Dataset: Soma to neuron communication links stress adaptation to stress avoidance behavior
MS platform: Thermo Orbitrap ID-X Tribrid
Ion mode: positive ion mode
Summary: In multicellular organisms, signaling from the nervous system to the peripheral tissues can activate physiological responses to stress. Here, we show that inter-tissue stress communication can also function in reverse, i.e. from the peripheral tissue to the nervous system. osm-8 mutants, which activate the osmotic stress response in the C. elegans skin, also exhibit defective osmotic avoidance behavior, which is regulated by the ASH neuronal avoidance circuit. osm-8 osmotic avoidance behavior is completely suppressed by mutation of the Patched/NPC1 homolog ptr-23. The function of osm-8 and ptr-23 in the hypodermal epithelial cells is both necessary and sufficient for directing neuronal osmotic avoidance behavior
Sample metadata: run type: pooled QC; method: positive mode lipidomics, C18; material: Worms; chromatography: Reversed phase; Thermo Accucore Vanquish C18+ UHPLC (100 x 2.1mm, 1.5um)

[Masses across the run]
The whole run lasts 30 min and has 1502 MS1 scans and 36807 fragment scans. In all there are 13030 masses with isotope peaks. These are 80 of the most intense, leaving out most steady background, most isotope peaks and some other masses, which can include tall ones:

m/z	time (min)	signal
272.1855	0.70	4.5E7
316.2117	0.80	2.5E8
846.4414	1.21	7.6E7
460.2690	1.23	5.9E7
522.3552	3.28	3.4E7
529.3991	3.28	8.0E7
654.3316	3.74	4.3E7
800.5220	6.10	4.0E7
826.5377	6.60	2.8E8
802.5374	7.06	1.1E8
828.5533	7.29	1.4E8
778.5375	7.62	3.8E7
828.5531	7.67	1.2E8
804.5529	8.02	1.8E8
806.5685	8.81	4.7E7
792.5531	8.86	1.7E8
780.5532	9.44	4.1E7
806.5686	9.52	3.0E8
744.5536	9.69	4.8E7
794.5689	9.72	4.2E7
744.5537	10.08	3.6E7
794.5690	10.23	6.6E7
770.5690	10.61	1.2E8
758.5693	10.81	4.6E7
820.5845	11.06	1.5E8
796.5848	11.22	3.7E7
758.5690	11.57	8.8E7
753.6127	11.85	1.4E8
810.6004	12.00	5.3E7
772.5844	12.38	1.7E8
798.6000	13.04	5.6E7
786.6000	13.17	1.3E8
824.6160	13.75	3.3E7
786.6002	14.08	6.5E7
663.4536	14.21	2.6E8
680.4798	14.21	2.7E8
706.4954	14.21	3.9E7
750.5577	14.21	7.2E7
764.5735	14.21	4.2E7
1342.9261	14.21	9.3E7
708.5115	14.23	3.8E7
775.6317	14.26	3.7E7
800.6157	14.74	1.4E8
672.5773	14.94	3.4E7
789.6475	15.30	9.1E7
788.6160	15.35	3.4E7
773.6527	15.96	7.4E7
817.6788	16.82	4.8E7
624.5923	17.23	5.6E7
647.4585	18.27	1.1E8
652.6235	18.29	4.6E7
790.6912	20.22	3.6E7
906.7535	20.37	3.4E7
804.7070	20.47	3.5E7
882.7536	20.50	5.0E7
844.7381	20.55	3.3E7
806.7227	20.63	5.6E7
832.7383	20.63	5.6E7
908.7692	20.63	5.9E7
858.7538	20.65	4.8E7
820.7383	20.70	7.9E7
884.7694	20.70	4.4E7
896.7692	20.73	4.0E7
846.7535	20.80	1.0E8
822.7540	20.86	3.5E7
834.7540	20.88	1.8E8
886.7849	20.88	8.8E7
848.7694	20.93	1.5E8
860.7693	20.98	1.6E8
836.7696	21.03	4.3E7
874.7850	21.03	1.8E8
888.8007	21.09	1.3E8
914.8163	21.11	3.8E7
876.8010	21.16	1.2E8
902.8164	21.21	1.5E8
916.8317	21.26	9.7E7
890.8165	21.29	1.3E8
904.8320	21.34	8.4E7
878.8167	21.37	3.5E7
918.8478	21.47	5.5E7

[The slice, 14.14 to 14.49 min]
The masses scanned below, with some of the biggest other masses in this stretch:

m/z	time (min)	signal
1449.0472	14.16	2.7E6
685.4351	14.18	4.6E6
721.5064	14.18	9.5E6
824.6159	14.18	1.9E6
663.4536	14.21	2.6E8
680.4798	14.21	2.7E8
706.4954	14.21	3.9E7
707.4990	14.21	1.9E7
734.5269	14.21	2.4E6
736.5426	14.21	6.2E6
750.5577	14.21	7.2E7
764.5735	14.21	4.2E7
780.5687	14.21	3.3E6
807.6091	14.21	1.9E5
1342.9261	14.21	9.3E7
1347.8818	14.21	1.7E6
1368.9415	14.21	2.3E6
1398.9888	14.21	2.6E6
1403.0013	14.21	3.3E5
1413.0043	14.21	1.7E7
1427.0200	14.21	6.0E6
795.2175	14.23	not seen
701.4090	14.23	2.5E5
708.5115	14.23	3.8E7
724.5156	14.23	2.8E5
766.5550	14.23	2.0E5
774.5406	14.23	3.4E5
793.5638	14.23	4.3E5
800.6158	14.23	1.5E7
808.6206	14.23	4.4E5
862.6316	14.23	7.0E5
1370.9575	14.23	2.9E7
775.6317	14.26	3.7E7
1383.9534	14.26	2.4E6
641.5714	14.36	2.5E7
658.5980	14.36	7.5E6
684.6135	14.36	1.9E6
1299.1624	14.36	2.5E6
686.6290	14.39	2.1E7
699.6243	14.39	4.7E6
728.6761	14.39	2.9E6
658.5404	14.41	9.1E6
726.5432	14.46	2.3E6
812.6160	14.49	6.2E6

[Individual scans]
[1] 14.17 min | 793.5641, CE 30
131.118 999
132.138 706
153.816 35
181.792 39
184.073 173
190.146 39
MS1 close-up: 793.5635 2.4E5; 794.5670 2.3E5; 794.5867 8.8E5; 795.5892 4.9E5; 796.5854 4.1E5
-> By mass alone: 132.138 C7H18NO+, 131.118 C6H15N2O+.

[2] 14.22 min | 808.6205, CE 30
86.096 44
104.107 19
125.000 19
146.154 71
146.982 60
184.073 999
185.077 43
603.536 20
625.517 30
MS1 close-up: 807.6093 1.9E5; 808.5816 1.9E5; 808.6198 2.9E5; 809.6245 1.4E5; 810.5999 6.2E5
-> Best ion formula, uncertain: C47H87NO7P+.
Assigned peaks:
- 86.096: C5H12N+
- 146.154: C8H20NO+
- 184.073: C5H15NO4P+

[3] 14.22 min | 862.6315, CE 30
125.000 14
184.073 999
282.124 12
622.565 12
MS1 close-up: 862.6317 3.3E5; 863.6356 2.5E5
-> Likely formula C50H88NO8P ([M+H]+, ion C50H89NO8P+). Estimated probability 0.88. Class: Glycerophospholipids.
Assigned peaks:
- 184.073: C5H15NO4P+

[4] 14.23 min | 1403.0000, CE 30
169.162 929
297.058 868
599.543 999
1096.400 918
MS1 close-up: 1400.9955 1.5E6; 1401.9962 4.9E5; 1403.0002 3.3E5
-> Best ion formula, uncertain: C72H132N13O14+. Much of the strong signal is not assigned to this ion.

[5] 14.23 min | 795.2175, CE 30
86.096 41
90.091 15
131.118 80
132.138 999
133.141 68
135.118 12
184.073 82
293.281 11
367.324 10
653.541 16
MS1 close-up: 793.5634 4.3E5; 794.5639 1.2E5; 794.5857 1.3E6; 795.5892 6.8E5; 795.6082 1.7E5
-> By mass alone: 132.138 C7H18NO+, 131.118 C6H15N2O+.

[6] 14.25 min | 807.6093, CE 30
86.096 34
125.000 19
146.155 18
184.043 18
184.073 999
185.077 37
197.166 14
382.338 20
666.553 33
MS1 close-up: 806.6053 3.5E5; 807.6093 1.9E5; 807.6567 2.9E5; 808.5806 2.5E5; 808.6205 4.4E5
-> Best ion formula, uncertain: C47H85NO7P+. The spectrum may be mixed.

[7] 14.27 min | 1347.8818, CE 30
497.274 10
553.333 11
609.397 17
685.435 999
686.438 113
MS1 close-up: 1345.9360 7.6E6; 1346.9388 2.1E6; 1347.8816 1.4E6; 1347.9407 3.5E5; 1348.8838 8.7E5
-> Best ion formula, uncertain: C84H126NaO8P2+. Another ion of the same compound would help confirm this. Much of the strong signal is not assigned to this ion.

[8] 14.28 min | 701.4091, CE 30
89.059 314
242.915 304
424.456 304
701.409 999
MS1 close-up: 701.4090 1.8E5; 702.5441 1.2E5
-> The ion is C42H63KO4P+. Another ion of the same compound would help confirm this.

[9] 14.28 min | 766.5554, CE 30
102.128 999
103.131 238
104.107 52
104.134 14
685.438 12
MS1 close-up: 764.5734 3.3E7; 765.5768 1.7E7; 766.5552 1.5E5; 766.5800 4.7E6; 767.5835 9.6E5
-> By mass alone: 104.107 C5H14NO+, 102.128 C6H16N+. The spectrum may be mixed.

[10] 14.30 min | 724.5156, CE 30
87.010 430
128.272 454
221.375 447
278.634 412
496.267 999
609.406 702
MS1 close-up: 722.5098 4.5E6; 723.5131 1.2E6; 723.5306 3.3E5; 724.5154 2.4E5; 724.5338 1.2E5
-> Best ion formula, uncertain: C35H75NNaO12+. Another ion of the same compound would help confirm this. Much of the strong signal is not assigned to this ion.

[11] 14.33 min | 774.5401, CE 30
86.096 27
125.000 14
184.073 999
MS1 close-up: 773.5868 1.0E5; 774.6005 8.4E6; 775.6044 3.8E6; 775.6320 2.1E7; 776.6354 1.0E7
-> Best ion formula, uncertain: C43H78NNaO7P+. Another ion of the same compound would help confirm this. Estimated probability 0.79. The spectrum may be mixed.

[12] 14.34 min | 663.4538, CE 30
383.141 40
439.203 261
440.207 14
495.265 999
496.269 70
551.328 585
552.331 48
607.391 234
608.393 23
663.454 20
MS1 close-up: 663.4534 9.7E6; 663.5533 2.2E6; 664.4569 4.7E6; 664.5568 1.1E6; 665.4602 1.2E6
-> Appears at about the same time as scan 8, and together they fit one molecule, C42H63O4P, as [M+K]+ there and [M+H]+ here. Level 2: Tris(2,4-di-tert-butylphenyl)phosphate | C42H63O4P | [M+H]+ | CC(C)(C)c1ccc(OP(=O)(Oc2ccc(C(C)(C)C)cc2C(C)(C)C)Oc2ccc(C(C)(C)C)cc2C(C)(C)C)c(C(C)(C)C)c1. Belongs to Organic acids and derivatives / Organic phosphoric acids and derivatives.
Assigned peaks:
- 383.141: C22H24O4P+
- 439.203: C26H32O4P+
- 495.265: C30H40O4P+
- 551.328: C34H48O4P+
- 607.391: C38H56O4P+
- 663.454: C42H64O4P+ precursor

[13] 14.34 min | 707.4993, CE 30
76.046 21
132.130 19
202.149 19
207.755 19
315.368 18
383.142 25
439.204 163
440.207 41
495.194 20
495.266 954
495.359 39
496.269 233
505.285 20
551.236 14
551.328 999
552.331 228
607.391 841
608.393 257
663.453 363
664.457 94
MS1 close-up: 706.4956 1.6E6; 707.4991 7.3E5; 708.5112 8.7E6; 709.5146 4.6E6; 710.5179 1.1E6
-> Best ion formula, uncertain: C39H73NaO7P+. Another ion of the same compound would help confirm this. Much of the strong signal is not assigned to this ion.

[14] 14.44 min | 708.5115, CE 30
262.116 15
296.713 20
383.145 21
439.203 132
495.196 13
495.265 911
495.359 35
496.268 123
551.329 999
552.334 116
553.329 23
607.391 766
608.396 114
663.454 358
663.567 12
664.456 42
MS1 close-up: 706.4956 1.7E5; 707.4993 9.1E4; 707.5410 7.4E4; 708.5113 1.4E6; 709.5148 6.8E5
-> Precursor loses C2H7N to 663.454. Candidate ion formulas, none certain: C44H71NO4P+, score 0.39.

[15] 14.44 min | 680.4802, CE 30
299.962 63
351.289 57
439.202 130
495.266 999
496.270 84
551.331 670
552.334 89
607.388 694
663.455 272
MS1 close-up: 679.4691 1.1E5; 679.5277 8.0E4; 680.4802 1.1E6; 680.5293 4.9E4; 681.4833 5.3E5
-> Appears at about the same time as scan 12, and together they fit one molecule, C42H63O4P, as [M+H]+ there and [M+NH4]+ here. Tentatively Tris(2,4-di-tert-butylphenyl)phosphate, CC(C)(C)c1ccc(OP(=O)(Oc2ccc(C(C)(C)C)cc2C(C)(C)C)Oc2ccc(C(C)(C)C)cc2C(C)(C)C)c(C(C)(C)C)c1 (C42H63O4P, [M+NH4]+). Estimated probability 0.70. Class: Organic phosphoric acids and derivatives.
Structure candidates for C42H63O4P [M+NH4]+, most likely first:
- Tris(2,4-di-tert-butylphenyl)phosphate, CC(C)(C)c1ccc(OP(=O)(Oc2ccc(C(C)(C)C)cc2C(C)(C)C)Oc2ccc(C(C)(C)C)cc2C(C)(C)C)c(C(C)(C)C)c1: 70%
- tris(3,5-ditert-butylphenyl) phosphate, CC(C)(C)c1cc(OP(=O)(Oc2cc(C(C)(C)C)cc(C(C)(C)C)c2)Oc2cc(C(C)(C)C)cc(C(C)(C)C)c2)cc(C(C)(C)C)c1: 4%
- not listed: 26%
Assigned peaks:
- 439.202: C26H32O4P+
- 495.266: C30H40O4P+
- 607.388: C38H56O4P+

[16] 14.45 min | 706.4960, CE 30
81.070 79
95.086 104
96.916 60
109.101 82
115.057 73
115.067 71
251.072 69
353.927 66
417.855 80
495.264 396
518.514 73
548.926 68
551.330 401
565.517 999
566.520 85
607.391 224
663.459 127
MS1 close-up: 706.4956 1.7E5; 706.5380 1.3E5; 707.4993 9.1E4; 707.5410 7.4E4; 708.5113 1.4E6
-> By mass alone: 109.101 C8H13+, 95.086 C7H11+, 81.070 C6H9+.

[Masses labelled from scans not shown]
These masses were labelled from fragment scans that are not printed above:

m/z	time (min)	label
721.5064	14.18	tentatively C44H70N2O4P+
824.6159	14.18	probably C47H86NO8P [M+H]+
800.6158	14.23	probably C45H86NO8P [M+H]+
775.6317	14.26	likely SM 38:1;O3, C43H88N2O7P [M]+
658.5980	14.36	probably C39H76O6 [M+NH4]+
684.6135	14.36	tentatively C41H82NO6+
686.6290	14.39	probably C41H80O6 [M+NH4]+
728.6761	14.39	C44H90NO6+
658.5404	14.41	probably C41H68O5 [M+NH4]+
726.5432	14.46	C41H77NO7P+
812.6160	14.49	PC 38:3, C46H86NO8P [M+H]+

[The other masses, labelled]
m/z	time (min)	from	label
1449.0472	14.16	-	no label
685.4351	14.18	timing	probably [M+Na]+ of the molecule that gives 663.4536 (putatively Tris(2,4-di-tert-butylphenyl)phosphate), usually a lab contaminant
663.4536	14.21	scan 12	putatively Tris(2,4-di-tert-butylphenyl)phosphate, C42H63O4P [M+H]+, usually a lab contaminant
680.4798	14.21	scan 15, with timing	probably [M+NH4]+ of the molecule that gives 663.4536 (putatively Tris(2,4-di-tert-butylphenyl)phosphate), usually a lab contaminant
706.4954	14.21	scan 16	no label
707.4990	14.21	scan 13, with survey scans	probably an isotope peak of 706.4954, and not the ion that its scan alone suggests
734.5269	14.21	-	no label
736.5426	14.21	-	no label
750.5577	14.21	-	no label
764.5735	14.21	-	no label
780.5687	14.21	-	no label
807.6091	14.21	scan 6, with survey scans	probably an isotope peak of 806.6058
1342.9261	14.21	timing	probably [2M+NH4]+ of the molecule that gives 663.4536 (putatively Tris(2,4-di-tert-butylphenyl)phosphate), usually a lab contaminant
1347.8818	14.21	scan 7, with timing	probably [2M+Na]+ of the molecule that gives 663.4536 (putatively Tris(2,4-di-tert-butylphenyl)phosphate), usually a lab contaminant
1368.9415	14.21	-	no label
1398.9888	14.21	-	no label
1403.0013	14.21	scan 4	tentatively C72H132N13O14+ (the spectrum may be mixed)
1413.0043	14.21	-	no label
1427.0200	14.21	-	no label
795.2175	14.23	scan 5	no label
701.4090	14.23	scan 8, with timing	probably [M+K]+ of the molecule that gives 663.4536 (putatively Tris(2,4-di-tert-butylphenyl)phosphate), usually a lab contaminant
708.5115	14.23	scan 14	no label
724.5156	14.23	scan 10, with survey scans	probably an isotope peak of 721.5064, and not the ion that its scan alone suggests
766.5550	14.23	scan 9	no label
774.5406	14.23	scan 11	tentatively C43H78NNaO7P+ (the spectrum may be mixed)
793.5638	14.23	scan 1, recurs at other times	no label (perhaps background, or a peak's tail)
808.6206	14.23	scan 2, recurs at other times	tentatively C47H87NO7P+ (perhaps background, or a peak's tail)
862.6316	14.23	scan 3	probably C50H88NO8P [M+H]+
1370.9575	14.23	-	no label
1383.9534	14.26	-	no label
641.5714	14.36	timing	probably [M+H]+ of the molecule that gives 658.5980 (C39H76O6)
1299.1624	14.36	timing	probably [2M+NH4]+ of the molecule that gives 658.5980 (C39H76O6)
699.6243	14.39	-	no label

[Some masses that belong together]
- At 14.21 min, 6 masses probably come from one molecule, putatively Tris(2,4-di-tert-butylphenyl)phosphate (C42H63O4P), usually a lab contaminant: 663.4536 [M+H]+, 685.4351 [M+Na]+, 680.4798 [M+NH4]+, 701.4090 [M+K]+, 1347.8818 [2M+Na]+ and 1342.9261 [2M+NH4]+.
- At 14.36 min, 3 masses probably come from one molecule, C39H76O6: 658.5980 [M+NH4]+, 641.5714 [M+H]+ and 1299.1624 [2M+NH4]+.